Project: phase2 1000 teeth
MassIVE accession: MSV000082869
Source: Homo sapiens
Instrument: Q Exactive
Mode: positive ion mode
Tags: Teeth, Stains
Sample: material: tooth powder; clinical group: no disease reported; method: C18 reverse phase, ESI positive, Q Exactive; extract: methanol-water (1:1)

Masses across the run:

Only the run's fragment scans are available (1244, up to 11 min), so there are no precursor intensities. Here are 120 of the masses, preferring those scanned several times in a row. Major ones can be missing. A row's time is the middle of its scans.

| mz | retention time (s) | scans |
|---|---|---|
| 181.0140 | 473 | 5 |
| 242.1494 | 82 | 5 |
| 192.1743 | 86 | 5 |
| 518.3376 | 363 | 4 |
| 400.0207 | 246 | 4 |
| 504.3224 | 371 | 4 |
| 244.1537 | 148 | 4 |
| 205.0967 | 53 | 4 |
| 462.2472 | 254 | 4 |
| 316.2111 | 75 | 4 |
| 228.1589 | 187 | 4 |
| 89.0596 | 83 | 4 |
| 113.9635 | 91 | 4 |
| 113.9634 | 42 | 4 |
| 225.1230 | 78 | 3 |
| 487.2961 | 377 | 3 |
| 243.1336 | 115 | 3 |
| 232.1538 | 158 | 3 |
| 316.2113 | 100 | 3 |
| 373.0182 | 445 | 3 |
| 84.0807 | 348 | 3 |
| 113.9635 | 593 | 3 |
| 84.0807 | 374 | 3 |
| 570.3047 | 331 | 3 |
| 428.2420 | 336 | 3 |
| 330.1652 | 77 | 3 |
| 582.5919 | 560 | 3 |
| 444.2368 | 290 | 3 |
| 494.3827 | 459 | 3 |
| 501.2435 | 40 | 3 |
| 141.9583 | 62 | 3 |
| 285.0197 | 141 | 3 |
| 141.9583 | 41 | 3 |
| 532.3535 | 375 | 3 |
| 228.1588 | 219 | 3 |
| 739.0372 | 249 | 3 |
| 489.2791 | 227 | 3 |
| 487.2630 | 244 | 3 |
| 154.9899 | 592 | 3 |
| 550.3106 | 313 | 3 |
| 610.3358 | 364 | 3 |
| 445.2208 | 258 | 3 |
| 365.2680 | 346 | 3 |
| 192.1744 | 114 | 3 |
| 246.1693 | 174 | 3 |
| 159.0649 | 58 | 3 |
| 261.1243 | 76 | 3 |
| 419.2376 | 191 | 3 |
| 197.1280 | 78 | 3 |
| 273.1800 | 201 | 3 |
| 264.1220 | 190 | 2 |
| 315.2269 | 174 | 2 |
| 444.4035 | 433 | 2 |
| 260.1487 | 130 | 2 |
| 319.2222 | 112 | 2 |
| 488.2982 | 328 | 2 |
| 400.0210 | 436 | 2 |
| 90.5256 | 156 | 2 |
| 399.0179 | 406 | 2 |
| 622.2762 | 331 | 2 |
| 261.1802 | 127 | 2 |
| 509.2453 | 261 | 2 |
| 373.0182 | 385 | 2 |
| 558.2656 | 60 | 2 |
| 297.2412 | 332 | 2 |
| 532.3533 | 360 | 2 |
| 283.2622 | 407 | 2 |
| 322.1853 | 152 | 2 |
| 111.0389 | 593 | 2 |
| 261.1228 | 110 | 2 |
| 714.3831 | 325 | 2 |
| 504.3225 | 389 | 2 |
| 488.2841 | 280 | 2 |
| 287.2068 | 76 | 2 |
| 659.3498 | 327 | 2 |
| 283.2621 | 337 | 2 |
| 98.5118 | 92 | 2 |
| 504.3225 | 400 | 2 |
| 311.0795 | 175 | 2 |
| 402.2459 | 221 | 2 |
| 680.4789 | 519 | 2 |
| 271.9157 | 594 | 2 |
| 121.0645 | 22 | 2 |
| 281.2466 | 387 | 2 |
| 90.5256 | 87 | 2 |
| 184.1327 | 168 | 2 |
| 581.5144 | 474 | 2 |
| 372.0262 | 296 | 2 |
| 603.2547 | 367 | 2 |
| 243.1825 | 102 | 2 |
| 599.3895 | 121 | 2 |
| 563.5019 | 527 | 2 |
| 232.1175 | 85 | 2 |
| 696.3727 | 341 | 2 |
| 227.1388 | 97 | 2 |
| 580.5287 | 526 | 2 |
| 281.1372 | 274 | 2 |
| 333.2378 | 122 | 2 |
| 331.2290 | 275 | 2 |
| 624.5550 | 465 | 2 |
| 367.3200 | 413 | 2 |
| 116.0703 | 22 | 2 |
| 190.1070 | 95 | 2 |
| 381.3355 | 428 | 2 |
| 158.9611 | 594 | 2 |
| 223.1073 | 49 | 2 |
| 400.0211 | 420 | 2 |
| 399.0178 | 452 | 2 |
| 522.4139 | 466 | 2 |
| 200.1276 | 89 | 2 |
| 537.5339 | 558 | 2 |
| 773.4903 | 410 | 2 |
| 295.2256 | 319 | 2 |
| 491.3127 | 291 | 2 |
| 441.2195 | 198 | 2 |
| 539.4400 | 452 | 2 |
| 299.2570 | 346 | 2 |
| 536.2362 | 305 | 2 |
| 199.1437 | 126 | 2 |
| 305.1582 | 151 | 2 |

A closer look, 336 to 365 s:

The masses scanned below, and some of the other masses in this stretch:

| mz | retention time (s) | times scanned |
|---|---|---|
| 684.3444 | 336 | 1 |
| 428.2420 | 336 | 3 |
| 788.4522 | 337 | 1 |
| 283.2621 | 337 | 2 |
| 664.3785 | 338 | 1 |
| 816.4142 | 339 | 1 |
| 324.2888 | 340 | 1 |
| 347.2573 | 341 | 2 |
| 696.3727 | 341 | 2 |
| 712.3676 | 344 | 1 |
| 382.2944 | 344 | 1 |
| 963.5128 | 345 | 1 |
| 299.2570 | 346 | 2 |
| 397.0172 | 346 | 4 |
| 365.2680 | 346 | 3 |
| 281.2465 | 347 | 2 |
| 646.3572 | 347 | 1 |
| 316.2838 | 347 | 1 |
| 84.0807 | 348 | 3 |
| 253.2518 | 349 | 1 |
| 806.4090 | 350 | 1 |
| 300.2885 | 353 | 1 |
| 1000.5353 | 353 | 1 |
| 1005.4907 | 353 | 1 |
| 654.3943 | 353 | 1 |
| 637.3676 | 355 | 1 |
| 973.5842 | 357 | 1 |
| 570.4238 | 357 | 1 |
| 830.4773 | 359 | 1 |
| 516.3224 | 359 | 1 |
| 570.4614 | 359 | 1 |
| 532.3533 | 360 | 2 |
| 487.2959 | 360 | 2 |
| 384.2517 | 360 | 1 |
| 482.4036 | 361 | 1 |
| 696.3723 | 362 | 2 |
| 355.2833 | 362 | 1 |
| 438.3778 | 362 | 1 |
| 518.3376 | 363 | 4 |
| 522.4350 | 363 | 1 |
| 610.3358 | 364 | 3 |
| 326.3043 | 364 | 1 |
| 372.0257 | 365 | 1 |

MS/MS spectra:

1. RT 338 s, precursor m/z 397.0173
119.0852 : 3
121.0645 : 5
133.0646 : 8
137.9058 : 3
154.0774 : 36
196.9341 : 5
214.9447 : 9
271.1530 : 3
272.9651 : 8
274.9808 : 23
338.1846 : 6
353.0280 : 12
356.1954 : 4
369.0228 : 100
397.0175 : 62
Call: Losses from the precursor: CO to 369.0228, CO2 to 353.0280. Tentative formulas, best first: C19H14BrN2O3+, score 0.23. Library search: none.

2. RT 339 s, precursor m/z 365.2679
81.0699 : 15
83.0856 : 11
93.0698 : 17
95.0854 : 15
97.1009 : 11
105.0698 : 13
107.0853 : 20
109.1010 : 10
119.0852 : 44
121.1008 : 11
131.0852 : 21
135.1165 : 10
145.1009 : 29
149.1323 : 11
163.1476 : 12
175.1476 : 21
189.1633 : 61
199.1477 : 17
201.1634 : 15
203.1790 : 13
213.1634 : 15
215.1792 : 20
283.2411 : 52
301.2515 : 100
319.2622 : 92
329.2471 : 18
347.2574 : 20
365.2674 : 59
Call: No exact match. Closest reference: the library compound, CC(C(=O)Oc1ccccc1)C1CCC2C3C(O)CC4CC(O)CCC4(C)C3CCC12C ([M+H]+ 441.2999), shifted by -76.0313 (-C6H4). 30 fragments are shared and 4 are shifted. Ion C22H37O4+, neutral C22H36O4. The formula is firmer than the structure.
Fragment ions:
  81.0699 C6H9+
  83.0856 C6H11+
  93.0698 C7H9+
  95.0854 C7H11+
  97.1009 C7H13+
  105.0698 C8H9+
  107.0853 C8H11+
  109.1010 C8H13+
  119.0852 C9H11+
  121.1008 C9H13+
  131.0852 C10H11+
  135.1165 C10H15+
  145.1009 C11H13+
  149.1323 C11H17+
  163.1476 C12H19+
  175.1476 C13H19+
  189.1633 C14H21+
  199.1477 C15H19+
  201.1634 C15H21+
  215.1792 C16H23+
  283.2411 C21H31+
  301.2515 C21H33O+ (loss of CH2O2 + H2O)
  319.2622 C21H35O2+ (loss of CH2O2)
  329.2471 C22H33O2+ (loss of 2 H2O)
  365.2674 C22H37O4+ precursor

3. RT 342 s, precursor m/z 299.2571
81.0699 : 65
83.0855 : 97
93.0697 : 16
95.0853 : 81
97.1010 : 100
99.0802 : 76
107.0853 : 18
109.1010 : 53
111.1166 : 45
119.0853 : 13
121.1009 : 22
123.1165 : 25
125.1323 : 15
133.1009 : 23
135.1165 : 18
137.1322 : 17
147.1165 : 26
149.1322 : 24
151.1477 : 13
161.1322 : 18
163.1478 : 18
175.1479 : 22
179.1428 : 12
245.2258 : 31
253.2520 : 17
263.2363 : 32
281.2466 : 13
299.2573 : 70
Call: Composition C18H35O3+; not identified further. Estimated probability 0.94.
Fragment ions:
  81.0699 C6H9+
  83.0855 C6H11+
  93.0697 C7H9+
  95.0853 C7H11+
  97.1010 C7H13+
  99.0802 C6H11O+
  107.0853 C8H11+
  109.1010 C8H13+
  111.1166 C8H15+
  119.0853 C9H11+
  121.1009 C9H13+
  123.1165 C9H15+
  125.1323 C9H17+
  133.1009 C10H13+
  135.1165 C10H15+
  137.1322 C10H17+
  147.1165 C11H15+
  149.1322 C11H17+
  151.1477 C11H19+
  161.1322 C12H17+
  163.1478 C12H19+
  245.2258 C18H29+ (loss of 3 H2O)
  253.2520 C17H33O+ (loss of CH2O2)
  263.2363 C18H31O+ (loss of 2 H2O)
  281.2466 C18H33O2+ (loss of H2O)
  299.2573 C18H35O3+ precursor

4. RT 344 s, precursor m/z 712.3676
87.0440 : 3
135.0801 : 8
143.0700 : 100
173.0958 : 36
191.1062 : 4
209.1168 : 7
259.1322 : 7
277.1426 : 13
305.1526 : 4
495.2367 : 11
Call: Tentative formulas, best first: C39H54NO11+, score 0.52. If C39H54NO11+: fragments: 495.2367 C29H35O7+, 305.1526 C21H21O2+, 277.1426 C16H21O4+, 259.1322 C16H19O3+, 209.1168 C12H17O3+, 191.1062 C12H15O2+, 173.0958 C12H13O+, 143.0700 C7H11O3+, 135.0801 C9H11O+. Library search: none.

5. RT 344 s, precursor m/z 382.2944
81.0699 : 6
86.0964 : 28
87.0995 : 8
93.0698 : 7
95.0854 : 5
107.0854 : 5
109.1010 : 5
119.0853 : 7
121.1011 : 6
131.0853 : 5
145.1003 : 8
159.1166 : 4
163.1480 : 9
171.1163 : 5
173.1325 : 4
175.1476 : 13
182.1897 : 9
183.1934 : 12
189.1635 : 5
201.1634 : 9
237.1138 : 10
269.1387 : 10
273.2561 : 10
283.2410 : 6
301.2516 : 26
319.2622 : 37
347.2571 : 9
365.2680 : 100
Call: Elutes with scan 2, and together they fit one molecule, C22H36O4, as [M+H]+ there and [M+NH4]+ here. That would make the ion C22H40NO4+.
Fragment ions:
  81.0699 C6H9+
  93.0698 C7H9+
  95.0854 C7H11+
  107.0854 C8H11+
  109.1010 C8H13+
  119.0853 C9H11+
  121.1011 C9H13+
  131.0853 C10H11+
  145.1003 C11H13+
  159.1166 C12H15+
  163.1480 C12H19+
  171.1163 C13H15+
  175.1476 C13H19+
  182.1897 C12H24N+
  189.1635 C14H21+
  201.1634 C15H21+
  273.2561 C20H33+
  283.2410 C21H31+
  301.2516 C21H33O+
  319.2622 C21H35O2+ (loss of CH5NO2)
  347.2571 C22H35O3+ (loss of H2O + NH3)
  365.2680 C22H37O4+ (loss of NH3)

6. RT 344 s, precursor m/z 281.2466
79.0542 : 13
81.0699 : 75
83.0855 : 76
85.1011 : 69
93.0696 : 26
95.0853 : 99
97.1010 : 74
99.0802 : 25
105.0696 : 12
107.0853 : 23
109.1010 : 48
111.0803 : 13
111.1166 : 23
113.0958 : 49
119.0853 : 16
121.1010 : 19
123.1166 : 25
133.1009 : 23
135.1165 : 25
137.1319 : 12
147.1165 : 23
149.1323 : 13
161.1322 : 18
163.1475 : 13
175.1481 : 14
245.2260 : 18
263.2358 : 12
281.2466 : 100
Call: Composition C18H33O2+; not identified further. Estimated probability 1.00. Likely class: Fatty Acyls.
Fragment ions:
  79.0542 C6H7+
  81.0699 C6H9+
  83.0855 C6H11+
  85.1011 C6H13+
  93.0696 C7H9+
  95.0853 C7H11+
  97.1010 C7H13+
  99.0802 C6H11O+
  105.0696 C8H9+
  107.0853 C8H11+
  109.1010 C8H13+
  111.0803 C7H11O+
  111.1166 C8H15+
  113.0958 C7H13O+
  119.0853 C9H11+
  121.1010 C9H13+
  123.1166 C9H15+
  133.1009 C10H13+
  135.1165 C10H15+
  137.1319 C10H17+
  147.1165 C11H15+
  149.1323 C11H17+
  163.1475 C12H19+
  245.2260 C18H29+ (loss of 2 H2O)
  263.2358 C18H31O+ (loss of H2O)
  281.2466 C18H33O2+ precursor

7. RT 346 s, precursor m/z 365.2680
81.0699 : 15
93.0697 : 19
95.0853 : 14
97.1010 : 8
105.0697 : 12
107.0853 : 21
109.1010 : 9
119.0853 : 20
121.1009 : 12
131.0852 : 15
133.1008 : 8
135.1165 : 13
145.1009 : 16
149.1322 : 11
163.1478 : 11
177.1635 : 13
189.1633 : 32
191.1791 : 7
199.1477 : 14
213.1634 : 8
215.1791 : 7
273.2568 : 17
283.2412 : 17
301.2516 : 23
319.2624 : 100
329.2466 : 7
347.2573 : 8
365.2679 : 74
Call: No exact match. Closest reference: Dihydroagathic acid, C=C1CCC2C(C)(C(=O)O)CCCC2(C)C1CCC(C)CC(=O)O ([M+H]+ 337.2373), shifted by +28.0313 (+C2H4). 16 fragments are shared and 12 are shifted. So [M+H]+ of C22H36O4. The formula is firmer than the structure.
Fragment ions:
  81.0699 C6H9+
  93.0697 C7H9+
  95.0853 C7H11+
  105.0697 C8H9+
  107.0853 C8H11+
  109.1010 C8H13+
  119.0853 C9H11+
  121.1009 C9H13+
  133.1008 C10H13+
  135.1165 C10H15+
  145.1009 C11H13+
  149.1322 C11H17+
  163.1478 C12H19+
  177.1635 C13H21+
  189.1633 C14H21+
  191.1791 C14H23+
  199.1477 C15H19+
  283.2412 C21H31+
  301.2516 C21H33O+ (loss of CH2O2 + H2O)
  319.2624 C21H35O2+ (loss of CH2O2)
  329.2466 C22H33O2+ (loss of 2 H2O)
  365.2679 C22H37O4+ precursor

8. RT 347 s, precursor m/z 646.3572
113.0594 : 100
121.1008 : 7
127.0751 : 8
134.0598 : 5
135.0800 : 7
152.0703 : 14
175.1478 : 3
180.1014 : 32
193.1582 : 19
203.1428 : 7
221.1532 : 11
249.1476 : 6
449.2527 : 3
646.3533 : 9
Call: Composition C35H52NO10+; not identified further. Estimated probability 0.93.
Fragment ions:
  113.0594 C6H9O2+
  121.1008 C9H13+
  127.0751 C7H11O2+
  134.0598 C8H8NO+
  135.0800 C9H11O+
  152.0703 C8H10NO2+
  180.1014 C10H14NO2+
  193.1582 C13H21O+
  203.1428 C14H19O+
  221.1532 C14H21O2+
  249.1476 C15H21O3+
  646.3533 C35H52NO10+ precursor

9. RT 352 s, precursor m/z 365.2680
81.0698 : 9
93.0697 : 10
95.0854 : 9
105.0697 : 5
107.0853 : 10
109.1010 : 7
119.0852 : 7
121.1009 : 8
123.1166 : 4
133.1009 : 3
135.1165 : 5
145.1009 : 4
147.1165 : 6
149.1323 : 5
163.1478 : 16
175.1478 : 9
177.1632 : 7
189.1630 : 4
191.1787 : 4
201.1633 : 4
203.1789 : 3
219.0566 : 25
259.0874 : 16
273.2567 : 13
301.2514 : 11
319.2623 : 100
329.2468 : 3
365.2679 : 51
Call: Ion C22H37O4+, likely [M+H]+ of C22H36O4; structure open. Estimated probability 0.95.
Fragment ions:
  81.0698 C6H9+
  93.0697 C7H9+
  95.0854 C7H11+
  105.0697 C8H9+
  107.0853 C8H11+
  109.1010 C8H13+
  119.0852 C9H11+
  121.1009 C9H13+
  135.1165 C10H15+
  145.1009 C11H13+
  147.1165 C11H15+
  149.1323 C11H17+
  163.1478 C12H19+
  175.1478 C13H19+
  177.1632 C13H21+
  273.2567 C20H33+ (loss of C2H4O4)
  301.2514 C21H33O+ (loss of CH2O2 + H2O)
  319.2623 C21H35O2+ (loss of CH2O2)
  365.2679 C22H37O4+ precursor

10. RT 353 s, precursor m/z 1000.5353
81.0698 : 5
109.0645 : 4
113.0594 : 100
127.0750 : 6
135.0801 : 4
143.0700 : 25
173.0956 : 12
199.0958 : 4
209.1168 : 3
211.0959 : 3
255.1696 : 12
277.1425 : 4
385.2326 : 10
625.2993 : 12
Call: By mass alone: 143.0700 C7H11O3+, 127.0750 C7H11O2+, 113.0594 C6H9O2+. No confident formula. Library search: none.

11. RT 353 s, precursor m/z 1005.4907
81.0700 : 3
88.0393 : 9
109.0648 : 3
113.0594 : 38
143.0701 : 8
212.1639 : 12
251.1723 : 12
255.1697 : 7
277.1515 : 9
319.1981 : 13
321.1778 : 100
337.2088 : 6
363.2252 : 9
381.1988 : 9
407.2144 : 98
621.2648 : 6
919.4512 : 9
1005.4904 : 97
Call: By mass alone: 143.0701 C7H11O3+, 113.0594 C6H9O2+, 88.0393 C3H6NO2+. No confident formula. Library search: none.

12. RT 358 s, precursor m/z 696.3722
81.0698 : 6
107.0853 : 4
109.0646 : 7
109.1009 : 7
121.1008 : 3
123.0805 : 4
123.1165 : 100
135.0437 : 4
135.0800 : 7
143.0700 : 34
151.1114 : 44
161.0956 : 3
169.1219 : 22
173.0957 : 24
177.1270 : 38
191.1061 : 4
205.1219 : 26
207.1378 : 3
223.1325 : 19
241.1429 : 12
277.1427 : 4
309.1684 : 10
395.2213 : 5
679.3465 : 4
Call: Tentative formulas, best first: C39H54NO10+, score 0.57. If C39H54NO10+: fragment formulas: 395.2213 C25H31O4+, 309.1684 C17H25O5+, 277.1427 C16H21O4+, 241.1429 C13H21O4+, 223.1325 C13H19O3+, 205.1219 C13H17O2+, 191.1061 C12H15O2+, 177.1270 C12H17O+, 173.0957 C12H13O+, 169.1219 C10H17O2+, 151.1114 C10H15O+, 143.0700 C7H11O3+, 135.0800 C9H11O+, 135.0437 C8H7O2+, 123.1165 C9H15+, 109.1009 C8H13+, 109.0646 C7H9O+, 81.0698 C6H9+. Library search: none.

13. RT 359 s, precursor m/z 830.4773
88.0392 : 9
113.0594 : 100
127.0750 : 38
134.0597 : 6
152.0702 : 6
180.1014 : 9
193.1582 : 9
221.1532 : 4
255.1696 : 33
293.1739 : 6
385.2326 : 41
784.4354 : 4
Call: By mass alone: 152.0702 C8H10NO2+, 127.0750 C7H11O2+, 113.0594 C6H9O2+, 88.0392 C3H6NO2+. No confident formula. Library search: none.

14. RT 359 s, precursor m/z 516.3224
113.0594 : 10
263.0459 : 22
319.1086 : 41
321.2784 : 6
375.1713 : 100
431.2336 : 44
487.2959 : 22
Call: By mass alone: 113.0594 C6H9O2+. Tentative formulas, best first: C30H47NO4P+, score 0.38. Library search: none.

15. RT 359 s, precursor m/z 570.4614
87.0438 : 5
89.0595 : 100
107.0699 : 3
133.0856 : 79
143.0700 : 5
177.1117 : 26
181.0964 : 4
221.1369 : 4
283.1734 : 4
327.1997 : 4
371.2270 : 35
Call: By mass alone: 133.0856 C6H13O3+, 89.0595 C4H9O2+. Commonly read as 133.0856 (polyethylene glycol unit), 89.0595 (polyethylene glycol unit), though other structures fit. No confident formula. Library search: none.

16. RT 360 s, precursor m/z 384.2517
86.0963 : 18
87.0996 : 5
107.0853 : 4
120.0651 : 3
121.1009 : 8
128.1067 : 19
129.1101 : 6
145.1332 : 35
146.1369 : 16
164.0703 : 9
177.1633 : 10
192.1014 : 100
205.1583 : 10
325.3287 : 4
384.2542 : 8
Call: Ion C24H34NO3+, likely [M+H]+ of C24H33NO3; structure open. Estimated probability 0.76.
Fragment ions:
  86.0963 C5H12N+
  121.1009 C9H13+
  128.1067 C7H14NO+
  164.0703 C9H10NO2+
  177.1633 C13H21+
  192.1014 C11H14NO2+
  205.1583 C14H21O+
  384.2542 C24H34NO3+ precursor

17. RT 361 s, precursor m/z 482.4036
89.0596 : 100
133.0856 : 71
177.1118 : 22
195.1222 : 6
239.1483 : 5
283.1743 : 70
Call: Ion C25H56NO7+, likely [M+NH4]+ of C25H52O7; structure open. Estimated probability 0.89.
Possible structures for C25H52O7 [M+NH4]+ (probability):
  CCCCCCCCCCCCCOCCOCCOCCOCCOCCOCCO (0.27)
  CCCCCCCCCCCC(C)OCCOCCOCCOCCOCCOCCO (in silico) (0.08)
  not listed (0.65)
Fragment ions:
  195.1222 C8H19O5+
  239.1483 C10H23O6+
  283.1743 C12H27O7+

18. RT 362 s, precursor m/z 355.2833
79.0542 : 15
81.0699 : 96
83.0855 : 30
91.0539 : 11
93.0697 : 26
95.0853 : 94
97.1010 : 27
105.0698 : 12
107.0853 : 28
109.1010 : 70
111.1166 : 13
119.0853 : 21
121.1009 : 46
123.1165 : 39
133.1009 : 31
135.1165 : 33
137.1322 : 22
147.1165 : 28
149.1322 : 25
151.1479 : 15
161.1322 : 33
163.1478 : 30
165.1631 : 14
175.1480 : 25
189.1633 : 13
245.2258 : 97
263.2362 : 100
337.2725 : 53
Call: Ion C21H39O4+, likely [M+H]+ of C21H38O4; structure open. Estimated probability 0.96.
Fragment ions:
  79.0542 C6H7+
  81.0699 C6H9+
  83.0855 C6H11+
  91.0539 C7H7+
  93.0697 C7H9+
  95.0853 C7H11+
  97.1010 C7H13+
  105.0698 C8H9+
  107.0853 C8H11+
  109.1010 C8H13+
  111.1166 C8H15+
  119.0853 C9H11+
  121.1009 C9H13+
  123.1165 C9H15+
  133.1009 C10H13+
  135.1165 C10H15+
  137.1322 C10H17+
  147.1165 C11H15+
  149.1322 C11H17+
  151.1479 C11H19+
  161.1322 C12H17+
  163.1478 C12H19+
  165.1631 C12H21+
  175.1480 C13H19+
  189.1633 C14H21+
  245.2258 C18H29+
  263.2362 C18H31O+ (loss of C3H8O3)
  337.2725 C21H37O3+ (loss of H2O)

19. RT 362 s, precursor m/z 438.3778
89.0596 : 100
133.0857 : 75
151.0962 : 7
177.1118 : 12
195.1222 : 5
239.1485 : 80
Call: Ion C23H52NO6+, likely [M+NH4]+ of C23H48O6; structure open. Estimated probability 0.89.
Possible structures for C23H48O6 [M+NH4]+ (probability):
  2-[2-[2-[2-(2-tridecoxyethoxy)ethoxy]ethoxy]ethoxy]ethanol, CCCCCCCCCCCCCOCCOCCOCCOCCOCCO (0.20)
  CCCCCCCCCCCC(C)OCCOCCOCCOCCOCCO (in silico) (0.11)
  not listed (0.69)
Fragment ions:
  151.0962 C6H15O4+
  195.1222 C8H19O5+
  239.1485 C10H23O6+

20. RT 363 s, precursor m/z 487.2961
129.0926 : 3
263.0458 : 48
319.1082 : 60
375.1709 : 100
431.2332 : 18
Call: [M+H]+ of C29H43O4P; best candidate, uncertain: CC(C)(C)c1cc2c(c(C(C)(C)C)c1)OP(=O)(O)Oc1c(cc(C(C)(C)C)cc1C(C)(C)C)C2. Estimated probability 0.54.
Possible structures for C29H43O4P [M+H]+ (probability):
  CC(C)(C)c1cc2c(c(C(C)(C)C)c1)OP(=O)(O)Oc1c(cc(C(C)(C)C)cc1C(C)(C)C)C2 (0.54)
  CC(C)(C)c1ccc2c(C(C)(C)C)c1Cc1c(C(C)(C)C)ccc(c1C(C)(C)C)OP(=O)(O)O2 (0.04)
  COP1(=O)Oc2c(cc(C(C)(C)C)cc2C(C)(C)C)-c2cc(C(C)(C)C)cc(C(C)(C)C)c2O1 (0.04)
  CC(C)(C)c1cc2c(c(C(C)(C)C)c1)Cc1c(cc(C(C)(C)C)cc1C(C)(C)C)OP(=O)(O)O2 (0.04)
  not listed (0.34)
Fragment ions:
  263.0458 C13H12O4P+
  319.1082 C17H20O4P+
  375.1709 C21H28O4P+
  431.2332 C25H36O4P+ (loss of C4H8)

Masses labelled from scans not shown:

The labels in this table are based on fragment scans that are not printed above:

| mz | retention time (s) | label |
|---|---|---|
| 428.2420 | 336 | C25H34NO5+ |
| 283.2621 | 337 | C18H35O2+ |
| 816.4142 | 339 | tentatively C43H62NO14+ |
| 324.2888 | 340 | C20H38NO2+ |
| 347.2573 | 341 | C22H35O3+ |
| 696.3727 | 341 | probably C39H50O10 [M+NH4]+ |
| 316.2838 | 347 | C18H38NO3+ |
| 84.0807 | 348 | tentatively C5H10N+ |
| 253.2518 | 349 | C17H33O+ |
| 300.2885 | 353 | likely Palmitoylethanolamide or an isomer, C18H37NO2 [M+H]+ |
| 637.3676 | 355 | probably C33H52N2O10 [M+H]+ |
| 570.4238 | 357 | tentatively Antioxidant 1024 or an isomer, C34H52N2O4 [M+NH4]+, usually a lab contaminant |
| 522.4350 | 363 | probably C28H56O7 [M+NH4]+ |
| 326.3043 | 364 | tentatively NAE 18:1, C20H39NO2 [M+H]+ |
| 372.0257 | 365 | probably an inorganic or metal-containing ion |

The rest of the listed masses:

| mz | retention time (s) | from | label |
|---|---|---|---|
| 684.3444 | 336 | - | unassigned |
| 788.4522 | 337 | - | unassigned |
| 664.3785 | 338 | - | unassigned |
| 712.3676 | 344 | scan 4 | unassigned |
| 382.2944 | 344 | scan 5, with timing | probably [M+NH4]+ of the molecule that gives 365.2680 (C22H36O4) |
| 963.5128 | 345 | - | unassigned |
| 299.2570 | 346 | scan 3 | C18H35O3+ |
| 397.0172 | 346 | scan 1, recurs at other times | unassigned (perhaps background, or a peak's tail) |
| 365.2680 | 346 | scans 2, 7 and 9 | probably C22H36O4 [M+H]+ |
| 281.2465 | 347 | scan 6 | C18H33O2+ |
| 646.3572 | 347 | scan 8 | C35H52NO10+ |
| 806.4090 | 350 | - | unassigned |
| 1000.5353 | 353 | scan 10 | unassigned |
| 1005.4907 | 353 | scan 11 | unassigned |
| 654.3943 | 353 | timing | probably [M+NH4]+ of the molecule that gives 637.3676 (C33H52N2O10) |
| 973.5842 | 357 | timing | probably [2M+H]+ of the molecule that gives 487.2959 (C29H43O4P), usually a lab contaminant |
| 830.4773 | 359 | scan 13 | unassigned |
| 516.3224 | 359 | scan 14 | unassigned |
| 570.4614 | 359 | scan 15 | unassigned |
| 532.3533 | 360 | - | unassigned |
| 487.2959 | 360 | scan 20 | tentatively CC(C)(C)c1cc2c(c(C(C)(C)C)c1)OP(=O)(O)Oc1c(cc(C(C)(C)C)cc1C(C)(C)C)C2, C29H43O4P [M+H]+, usually a lab contaminant |
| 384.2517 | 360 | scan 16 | probably C24H33NO3 [M+H]+ |
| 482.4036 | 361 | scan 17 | probably C25H52O7 [M+NH4]+ |
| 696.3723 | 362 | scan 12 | unassigned |
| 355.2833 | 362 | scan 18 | probably C21H38O4 [M+H]+ |
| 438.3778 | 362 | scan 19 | probably C23H48O6 [M+NH4]+ |
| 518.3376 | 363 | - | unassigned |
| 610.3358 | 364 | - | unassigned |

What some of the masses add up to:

- At 346 s, 2 masses probably come from one molecule, C22H36O4: 365.2680 [M+H]+ and 382.2944 [M+NH4]+.
- At 355 s, 2 masses probably come from one molecule, C33H52N2O10: 637.3676 [M+H]+ and 654.3943 [M+NH4]+.
- At 360 s, 2 masses probably come from one molecule, tentatively CC(C)(C)c1cc2c(c(C(C)(C)C)c1)OP(=O)(O)Oc1c(cc(C(C)(C)C)cc1C(C)(C)C)C2 (C29H43O4P), usually a lab contaminant: 487.2959 [M+H]+ and 973.5842 [2M+H]+.